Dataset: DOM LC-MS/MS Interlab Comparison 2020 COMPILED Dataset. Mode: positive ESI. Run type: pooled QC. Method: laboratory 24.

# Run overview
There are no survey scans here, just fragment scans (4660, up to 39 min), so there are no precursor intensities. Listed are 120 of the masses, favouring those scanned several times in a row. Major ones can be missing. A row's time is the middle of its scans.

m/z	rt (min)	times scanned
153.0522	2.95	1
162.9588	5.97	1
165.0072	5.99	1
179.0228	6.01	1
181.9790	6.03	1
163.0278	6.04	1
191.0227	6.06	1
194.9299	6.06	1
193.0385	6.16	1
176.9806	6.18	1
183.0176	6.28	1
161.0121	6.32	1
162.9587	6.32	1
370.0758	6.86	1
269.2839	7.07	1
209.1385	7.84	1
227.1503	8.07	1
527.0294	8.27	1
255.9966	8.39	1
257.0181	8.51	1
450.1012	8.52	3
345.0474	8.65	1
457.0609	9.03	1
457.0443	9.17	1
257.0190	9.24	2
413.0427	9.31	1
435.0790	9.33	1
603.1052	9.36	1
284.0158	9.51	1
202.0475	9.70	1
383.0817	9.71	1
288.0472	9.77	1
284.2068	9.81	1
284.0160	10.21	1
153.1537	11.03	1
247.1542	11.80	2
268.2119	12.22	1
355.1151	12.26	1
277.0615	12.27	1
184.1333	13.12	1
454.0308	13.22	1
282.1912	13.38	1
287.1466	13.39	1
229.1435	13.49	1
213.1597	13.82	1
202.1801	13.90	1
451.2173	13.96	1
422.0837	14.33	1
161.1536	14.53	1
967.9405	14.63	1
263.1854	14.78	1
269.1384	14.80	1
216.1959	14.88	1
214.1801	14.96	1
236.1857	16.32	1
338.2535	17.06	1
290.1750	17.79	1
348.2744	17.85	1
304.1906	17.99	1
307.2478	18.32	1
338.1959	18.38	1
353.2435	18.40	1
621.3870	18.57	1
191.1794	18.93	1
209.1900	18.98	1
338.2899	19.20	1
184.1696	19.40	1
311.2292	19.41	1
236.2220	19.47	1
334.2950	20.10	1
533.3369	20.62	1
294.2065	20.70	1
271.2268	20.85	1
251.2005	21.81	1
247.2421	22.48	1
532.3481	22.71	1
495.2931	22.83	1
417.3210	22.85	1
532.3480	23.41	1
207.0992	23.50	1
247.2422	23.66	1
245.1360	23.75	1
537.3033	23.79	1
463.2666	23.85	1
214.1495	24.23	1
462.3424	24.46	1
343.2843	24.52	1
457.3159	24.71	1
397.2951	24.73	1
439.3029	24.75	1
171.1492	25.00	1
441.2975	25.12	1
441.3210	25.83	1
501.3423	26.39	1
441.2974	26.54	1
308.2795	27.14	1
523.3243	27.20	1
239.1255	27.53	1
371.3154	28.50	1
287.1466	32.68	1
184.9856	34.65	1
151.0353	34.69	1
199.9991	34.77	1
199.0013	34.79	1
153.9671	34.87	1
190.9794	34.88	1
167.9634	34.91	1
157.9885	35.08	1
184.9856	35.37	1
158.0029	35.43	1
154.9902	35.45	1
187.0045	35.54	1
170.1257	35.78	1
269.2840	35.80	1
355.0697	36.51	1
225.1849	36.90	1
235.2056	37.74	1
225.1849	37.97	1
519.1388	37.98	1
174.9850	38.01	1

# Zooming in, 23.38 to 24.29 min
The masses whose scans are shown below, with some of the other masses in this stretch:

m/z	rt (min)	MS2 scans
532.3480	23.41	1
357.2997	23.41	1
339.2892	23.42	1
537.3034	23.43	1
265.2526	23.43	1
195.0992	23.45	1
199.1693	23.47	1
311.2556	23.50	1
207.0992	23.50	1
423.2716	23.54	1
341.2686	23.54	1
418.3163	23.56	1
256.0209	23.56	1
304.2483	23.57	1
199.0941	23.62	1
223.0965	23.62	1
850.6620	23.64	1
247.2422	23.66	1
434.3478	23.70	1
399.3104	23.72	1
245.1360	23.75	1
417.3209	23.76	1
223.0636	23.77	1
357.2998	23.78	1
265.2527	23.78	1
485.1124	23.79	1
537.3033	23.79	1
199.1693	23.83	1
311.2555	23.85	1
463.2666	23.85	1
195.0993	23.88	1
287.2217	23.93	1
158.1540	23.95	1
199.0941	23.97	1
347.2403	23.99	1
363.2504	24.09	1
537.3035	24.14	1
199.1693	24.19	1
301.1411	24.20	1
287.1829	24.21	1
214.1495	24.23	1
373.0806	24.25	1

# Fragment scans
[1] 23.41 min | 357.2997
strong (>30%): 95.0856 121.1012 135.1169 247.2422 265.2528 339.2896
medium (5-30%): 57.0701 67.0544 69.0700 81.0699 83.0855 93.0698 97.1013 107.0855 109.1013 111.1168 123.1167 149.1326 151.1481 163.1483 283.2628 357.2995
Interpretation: C21H40O4, seen as [M+H]+: MG 18:1. Compound class: monoacylglycerol.
Peaks: 57.0701 C4H9+; 67.0544 C5H7+; 69.0700 C5H9+; 81.0699 C6H9+; 83.0855 C6H11+; 93.0698 C7H9+; 95.0856 C7H11+; 97.1013 C7H13+; 107.0855 C8H11+; 109.1013 C8H13+; 111.1168 C8H15+; 121.1012 C9H13+; 123.1167 C9H15+; 135.1169 C10H15+; 149.1326 C11H17+; 151.1481 C11H19+; 163.1483 C12H19+; 247.2422 C18H31+; 265.2528 C18H33O+ (loss of C3H8O3); 283.2628 C18H35O2+ (loss of C3H6O2); 339.2896 C21H39O3+ (loss of H2O); 357.2995 C21H41O4+ (precursor)

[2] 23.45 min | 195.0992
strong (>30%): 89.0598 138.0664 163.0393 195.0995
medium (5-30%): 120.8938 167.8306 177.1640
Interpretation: Low-mass fragments fit 138.0664 C6H8N3O+, 89.0598 C4H9O2+. Often a marker: 89.0598 (polyethylene glycol unit); isomers are possible. No formula scored well. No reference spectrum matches.

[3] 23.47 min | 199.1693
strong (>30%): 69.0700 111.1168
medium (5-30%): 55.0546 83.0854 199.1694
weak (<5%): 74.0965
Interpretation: The ion is C12H23O2+.
Peaks: 55.0546 C4H7+; 69.0700 C5H9+; 83.0854 C6H11+; 111.1168 C8H15+ (loss of C4H8O2); 199.1694 C12H23O2+ (precursor)

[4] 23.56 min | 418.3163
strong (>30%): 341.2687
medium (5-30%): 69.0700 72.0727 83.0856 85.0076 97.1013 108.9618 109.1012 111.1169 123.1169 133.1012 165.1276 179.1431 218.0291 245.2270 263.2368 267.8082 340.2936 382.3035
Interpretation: Best ion formula, uncertain: C22H44NO6+.
Peaks: 69.0700 C5H9+; 83.0856 C6H11+; 97.1013 C7H13+; 109.1012 C8H13+; 111.1169 C8H15+; 123.1169 C9H15+; 133.1012 C10H13+; 165.1276 C11H17O+; 179.1431 C12H19O+; 341.2687 C20H37O4+ (loss of C2H7NO2)

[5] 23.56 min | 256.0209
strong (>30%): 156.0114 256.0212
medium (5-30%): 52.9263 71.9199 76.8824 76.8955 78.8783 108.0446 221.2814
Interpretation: [M+H]+ of C9H9N3O2S2: Sulfathiazole, Nc1ccc(S(=O)(=O)Nc2nccs2)cc1, or an isomer much like it. Class: Benzene and substituted derivatives.
Peaks: 108.0446 C6H6NO+; 156.0114 C6H6NO2S+; 256.0212 C9H10N3O2S2+ (precursor)
Ranked candidates for C9H9N3O2S2 [M+H]+: 0.29 Sulfathiazole, Nc1ccc(S(=O)(=O)Nc2nccs2)cc1; 0.71 none of these

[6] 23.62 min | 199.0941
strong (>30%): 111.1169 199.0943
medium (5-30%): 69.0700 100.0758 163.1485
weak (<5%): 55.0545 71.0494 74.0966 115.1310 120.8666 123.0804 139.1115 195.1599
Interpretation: Best ion formula, uncertain: C8H16NaO4+.
Peaks: 55.0545 C4H7+; 69.0700 C5H9+; 71.0494 C4H7O+; 123.0804 C8H11O+; 199.0943 C8H16NaO4+ (precursor)

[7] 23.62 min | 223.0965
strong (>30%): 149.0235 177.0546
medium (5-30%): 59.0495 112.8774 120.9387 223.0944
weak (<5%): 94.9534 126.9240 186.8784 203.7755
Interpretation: [M+H]+ of C12H14O4; best candidate, uncertain: Diethyl phthalate, CCOC(=O)c1ccccc1C(=O)OCC.
Peaks: 59.0495 C3H7O+; 149.0235 C8H5O3+ (loss of C4H10O); 177.0546 C10H9O3+ (loss of C2H6O); 223.0944 C12H15O4+ (precursor)
Ranked candidates for C12H14O4 [M+H]+: 0.61 Diethyl phthalate, CCOC(=O)c1ccccc1C(=O)OCC; 0.39 none of these

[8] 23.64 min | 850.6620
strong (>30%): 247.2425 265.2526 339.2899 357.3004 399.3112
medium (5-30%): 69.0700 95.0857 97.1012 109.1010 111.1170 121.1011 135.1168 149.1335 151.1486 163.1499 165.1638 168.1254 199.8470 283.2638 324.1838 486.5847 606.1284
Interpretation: Ion C46H92NO12+, likely [2M+NH4]+ of C23H44O6; structure open. Another ion of the same compound would help confirm this.
Peaks: 69.0700 C5H9+; 95.0857 C7H11+; 97.1012 C7H13+; 109.1010 C8H13+; 111.1170 C8H15+; 121.1011 C9H13+; 135.1168 C10H15+; 149.1335 C11H17+; 151.1486 C11H19+; 165.1638 C12H21+; 247.2425 C18H31+; 265.2526 C18H33O+; 283.2638 C18H35O2+; 339.2899 C21H39O3+; 357.3004 C21H41O4+; 399.3112 C23H43O5+

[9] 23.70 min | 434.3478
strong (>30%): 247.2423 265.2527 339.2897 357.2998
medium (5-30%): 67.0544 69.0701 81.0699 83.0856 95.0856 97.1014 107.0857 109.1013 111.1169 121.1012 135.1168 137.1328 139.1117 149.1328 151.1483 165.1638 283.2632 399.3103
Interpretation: Appears at about the same time as scan 8, and together they fit one molecule, C23H44O6, as [2M+NH4]+ there and [M+NH4]+ here. That would make the ion C23H48NO6+.
Peaks: 67.0544 C5H7+; 69.0701 C5H9+; 81.0699 C6H9+; 83.0856 C6H11+; 95.0856 C7H11+; 97.1014 C7H13+; 107.0857 C8H11+; 109.1013 C8H13+; 111.1169 C8H15+; 121.1012 C9H13+; 135.1168 C10H15+; 137.1328 C10H17+; 139.1117 C9H15O+; 149.1328 C11H17+; 151.1483 C11H19+; 165.1638 C12H21+; 283.2632 C18H35O2+; 339.2897 C21H39O3+; 357.2998 C21H41O4+ (loss of C2H7NO2); 399.3103 C23H43O5+ (loss of H2O + NH3)

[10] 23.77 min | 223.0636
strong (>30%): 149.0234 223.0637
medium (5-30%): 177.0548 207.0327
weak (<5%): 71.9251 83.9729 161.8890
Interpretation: Reads as calcium adduct ion (CaC10H15O3+).

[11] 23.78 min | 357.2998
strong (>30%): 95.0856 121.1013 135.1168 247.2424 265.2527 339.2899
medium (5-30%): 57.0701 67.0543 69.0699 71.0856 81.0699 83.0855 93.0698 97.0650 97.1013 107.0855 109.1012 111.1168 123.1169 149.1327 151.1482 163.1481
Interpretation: Lipid MG 18:1 (C21H40O4, [M+H]+), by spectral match. The chain is known only by its carbons and double bonds.
Peaks: 57.0701 C4H9+; 67.0543 C5H7+; 69.0699 C5H9+; 71.0856 C5H11+; 81.0699 C6H9+; 83.0855 C6H11+; 93.0698 C7H9+; 95.0856 C7H11+; 97.0650 C6H9O+; 97.1013 C7H13+; 107.0855 C8H11+; 109.1012 C8H13+; 111.1168 C8H15+; 121.1013 C9H13+; 123.1169 C9H15+; 135.1168 C10H15+; 149.1327 C11H17+; 151.1482 C11H19+; 163.1481 C12H19+; 247.2424 C18H31+; 265.2527 C18H33O+ (loss of C3H8O3); 339.2899 C21H39O3+ (loss of H2O)

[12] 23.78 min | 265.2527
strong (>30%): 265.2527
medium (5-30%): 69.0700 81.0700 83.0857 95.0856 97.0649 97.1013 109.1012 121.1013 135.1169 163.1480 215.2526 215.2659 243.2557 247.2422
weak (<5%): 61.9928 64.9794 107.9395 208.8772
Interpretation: Ion C18H33O+, likely [M+H]+ of C18H32O; structure open.
Peaks: 69.0700 C5H9+; 81.0700 C6H9+; 83.0857 C6H11+; 95.0856 C7H11+; 97.0649 C6H9O+; 97.1013 C7H13+; 109.1012 C8H13+; 121.1013 C9H13+; 135.1169 C10H15+; 163.1480 C12H19+; 247.2422 C18H31+ (loss of H2O); 265.2527 C18H33O+ (precursor)

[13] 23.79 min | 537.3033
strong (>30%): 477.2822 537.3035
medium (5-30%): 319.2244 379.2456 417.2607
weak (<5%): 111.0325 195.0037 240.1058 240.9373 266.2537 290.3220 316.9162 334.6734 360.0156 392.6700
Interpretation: Best ion formula, uncertain: C27H46NaO9+. The call may need more than this one scan.
Peaks: 319.2244 C18H32NaO3+; 379.2456 C20H36NaO5+; 417.2607 C23H38NaO5+; 477.2822 C25H42NaO7+ (loss of C2H4O2); 537.3035 C27H46NaO9+ (precursor)

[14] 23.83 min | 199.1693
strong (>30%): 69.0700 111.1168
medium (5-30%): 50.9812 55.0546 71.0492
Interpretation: The ion is C12H23O2+.
Peaks: 55.0546 C4H7+; 69.0700 C5H9+; 71.0492 C4H7O+; 111.1168 C8H15+ (loss of C4H8O2)
Ranked candidates for C12H24O3 [M+H-H2O]+: 0.16 CC(C)C(=O)OCC(C)(C)C(O)C(C)C; 0.84 none of these

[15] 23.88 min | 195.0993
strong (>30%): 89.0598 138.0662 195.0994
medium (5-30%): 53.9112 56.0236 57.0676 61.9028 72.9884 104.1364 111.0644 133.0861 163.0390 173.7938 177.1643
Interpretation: Low-mass fragments fit 138.0662 C6H8N3O+, 133.0861 C6H13O3+, 89.0598 C4H9O2+. Often a marker: 133.0861 (polyethylene glycol unit), 89.0598 (polyethylene glycol unit); isomers are possible. No formula scored well. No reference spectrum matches.

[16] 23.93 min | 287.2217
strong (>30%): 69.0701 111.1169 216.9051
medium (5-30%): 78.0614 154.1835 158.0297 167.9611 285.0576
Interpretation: [M+H]+ of C16H30O4; best candidate, uncertain: 2,2,4-Trimethyl-1,3-pentadienol diisobutyrate, CC(C)C(=O)OCC(C)(C)C(OC(=O)C(C)C)C(C)C. Class: Carboxylic acids and derivatives.
Peaks: 69.0701 C5H9+; 111.1169 C8H15+
Ranked candidates for C16H30O4 [M+H]+: 0.66 2,2,4-Trimethyl-1,3-pentadienol diisobutyrate, CC(C)C(=O)OCC(C)(C)C(OC(=O)C(C)C)C(C)C; 0.03 2,4,4-trimethylpentane-1,3-diyl bis(2-methylpropanoate), CC(C)C(=O)OCC(C)C(OC(=O)C(C)C)C(C)(C)C; 0.31 none of these

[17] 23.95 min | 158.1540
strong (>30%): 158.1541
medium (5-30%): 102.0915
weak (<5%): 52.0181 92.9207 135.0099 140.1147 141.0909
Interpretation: Ion C9H20NO+, likely [M+H]+ of C9H19NO; structure open.
Peaks: 102.0915 C5H12NO+ (loss of C4H8); 158.1541 C9H20NO+ (precursor)

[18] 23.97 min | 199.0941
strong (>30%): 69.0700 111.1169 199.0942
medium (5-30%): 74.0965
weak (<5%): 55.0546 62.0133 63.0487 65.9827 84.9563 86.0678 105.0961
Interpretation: Best ion formula, uncertain: C8H16NaO4+.
Peaks: 55.0546 C4H7+; 69.0700 C5H9+; 199.0942 C8H16NaO4+ (precursor)

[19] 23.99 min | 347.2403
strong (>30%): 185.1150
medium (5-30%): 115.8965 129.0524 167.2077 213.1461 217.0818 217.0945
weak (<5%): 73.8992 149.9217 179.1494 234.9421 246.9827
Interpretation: The ion is C16H36NaO6+.
Peaks: 129.0524 C4H10NaO3+; 185.1150 C8H18NaO3+; 213.1461 C10H22NaO3+

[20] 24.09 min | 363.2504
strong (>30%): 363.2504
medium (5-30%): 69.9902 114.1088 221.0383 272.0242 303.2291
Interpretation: Ion C20H36NaO4+, likely [M+Na]+ of C20H36O4; structure open. Class: Fatty Acyls.
Peaks: 303.2291 C18H32NaO2+ (loss of C2H4O2); 363.2504 C20H36NaO4+ (precursor)
Ranked candidates for C20H36O4 [M+Na]+: 0.14 12-acetyloxyoctadec-9-enoic acid, CCCCCCC(CC=CCCCCCCCC(=O)O)OC(C)=O; 0.04 8-acetyloxyoctadec-9-enoic acid, CCCCCCCCC=CC(CCCCCCC(=O)O)OC(C)=O; 0.03 CCCCCCC(C)C(C)CC(CC1CCCC(=O)O1)OC(C)=O (in silico); 0.79 none of these

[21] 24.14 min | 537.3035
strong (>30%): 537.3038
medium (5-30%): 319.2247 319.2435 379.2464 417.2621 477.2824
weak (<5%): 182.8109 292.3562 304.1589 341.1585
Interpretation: Ion C27H46NaO9+, likely [M+Na]+ of C27H46O9; structure open.
Peaks: 319.2247 C18H32NaO3+; 379.2464 C20H36NaO5+; 417.2621 C23H38NaO5+; 477.2824 C25H42NaO7+ (loss of C2H4O2); 537.3038 C27H46NaO9+ (precursor)

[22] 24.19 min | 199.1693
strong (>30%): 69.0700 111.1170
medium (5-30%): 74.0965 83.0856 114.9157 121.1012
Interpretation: Ion C12H23O2+, likely [M+H]+ of C12H22O2; structure open.
Peaks: 69.0700 C5H9+; 83.0856 C6H11+; 111.1170 C8H15+ (loss of C4H8O2); 121.1012 C9H13+

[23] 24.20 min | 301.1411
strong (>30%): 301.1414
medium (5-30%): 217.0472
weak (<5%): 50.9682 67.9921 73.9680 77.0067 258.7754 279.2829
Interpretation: The ion is C16H22NaO4+. Another ion of the same compound would help confirm this.

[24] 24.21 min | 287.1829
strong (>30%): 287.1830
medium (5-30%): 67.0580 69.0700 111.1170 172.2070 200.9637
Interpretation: Low-mass fragments fit 111.1170 C8H15+, 69.0700 C5H9+. Tentative formulas, best first: C19H27S+, score 0.09. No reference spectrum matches.

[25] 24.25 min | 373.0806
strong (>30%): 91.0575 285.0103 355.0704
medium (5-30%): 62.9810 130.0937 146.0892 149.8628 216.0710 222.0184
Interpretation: Reads as siloxane background ion.

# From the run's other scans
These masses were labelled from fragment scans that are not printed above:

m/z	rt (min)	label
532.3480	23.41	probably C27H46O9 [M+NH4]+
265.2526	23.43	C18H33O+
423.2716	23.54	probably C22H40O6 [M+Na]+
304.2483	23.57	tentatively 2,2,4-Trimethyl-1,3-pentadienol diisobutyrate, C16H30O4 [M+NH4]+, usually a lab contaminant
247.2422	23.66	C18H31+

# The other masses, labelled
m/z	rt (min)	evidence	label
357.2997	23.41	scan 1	putatively MG 18:1, C21H40O4 [M+H]+
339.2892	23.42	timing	probably [M+H-H2O]+ of the molecule that gives 357.2997 (putatively MG 18:1)
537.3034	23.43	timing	probably [M+Na]+ of the molecule that gives 532.3480 (C27H46O9)
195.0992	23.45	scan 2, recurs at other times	unassigned (perhaps background, or a peak's tail)
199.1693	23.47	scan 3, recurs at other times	C12H23O2+ (perhaps background, or a peak's tail)
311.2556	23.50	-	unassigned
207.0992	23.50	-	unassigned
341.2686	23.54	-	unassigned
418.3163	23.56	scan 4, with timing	probably [M+NH4]+ of the molecule that gives 423.2716 (C22H40O6)
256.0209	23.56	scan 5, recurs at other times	Sulfathiazole or an isomer, C9H9N3O2S2 [M+H]+, often an added standard (perhaps background, or a peak's tail)
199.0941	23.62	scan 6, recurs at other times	tentatively C8H16NaO4+ (perhaps background, or a peak's tail)
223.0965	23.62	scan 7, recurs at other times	tentatively Diethyl phthalate, C12H14O4 [M+H]+, usually a lab contaminant (perhaps background, or a peak's tail)
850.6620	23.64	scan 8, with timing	probably [2M+NH4]+ of the molecule that gives 434.3478 (C23H44O6)
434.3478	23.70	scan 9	probably C23H44O6 [M+NH4]+
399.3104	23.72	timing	probably [M+H-H2O]+ of the molecule that gives 434.3478 (C23H44O6)
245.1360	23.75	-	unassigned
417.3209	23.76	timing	probably [M+H]+ of the molecule that gives 434.3478 (C23H44O6)
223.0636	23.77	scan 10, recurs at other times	probably a calcium adduct ion (perhaps background, or a peak's tail)
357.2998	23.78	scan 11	putatively MG 18:1, C21H40O4 [M+H]+
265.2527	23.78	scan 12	probably C18H32O [M+H]+
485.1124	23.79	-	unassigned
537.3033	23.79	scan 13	tentatively C27H46NaO9+
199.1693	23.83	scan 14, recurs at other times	C12H23O2+ (perhaps background, or a peak's tail)
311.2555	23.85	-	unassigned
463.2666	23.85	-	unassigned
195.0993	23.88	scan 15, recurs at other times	unassigned (perhaps background, or a peak's tail)
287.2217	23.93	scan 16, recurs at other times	tentatively 2,2,4-Trimethyl-1,3-pentadienol diisobutyrate, C16H30O4 [M+H]+, usually a lab contaminant (perhaps background, or a peak's tail)
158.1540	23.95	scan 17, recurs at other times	probably C9H19NO [M+H]+ (perhaps background, or a peak's tail)
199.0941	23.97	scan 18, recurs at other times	tentatively C8H16NaO4+ (perhaps background, or a peak's tail)
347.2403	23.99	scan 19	C16H36NaO6+
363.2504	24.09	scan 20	probably C20H36O4 [M+Na]+
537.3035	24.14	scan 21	probably C27H46O9 [M+Na]+
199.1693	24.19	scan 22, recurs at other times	probably C12H22O2 [M+H]+ (perhaps background, or a peak's tail)
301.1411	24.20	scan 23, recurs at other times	probably C16H22NaO4+ (perhaps background, or a peak's tail)
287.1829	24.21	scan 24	unassigned
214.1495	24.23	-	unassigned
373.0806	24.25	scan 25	probably a siloxane background ion

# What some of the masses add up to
- At 23.41 min, 2 masses probably come from one molecule, C27H46O9: 532.3480 [M+NH4]+ and 537.3034 [M+Na]+.
- At 23.41 min, 2 masses probably come from one molecule, putatively MG 18:1 (C21H40O4): 357.2997 [M+H]+ and 339.2892 [M+H-H2O]+.
- At 23.54 min, 2 masses probably come from one molecule, C22H40O6: 423.2716 [M+Na]+ and 418.3163 [M+NH4]+.
- At 23.70 min, 4 masses probably come from one molecule, C23H44O6: 434.3478 [M+NH4]+, 417.3209 [M+H]+, 399.3104 [M+H-H2O]+ and 850.6620 [2M+NH4]+.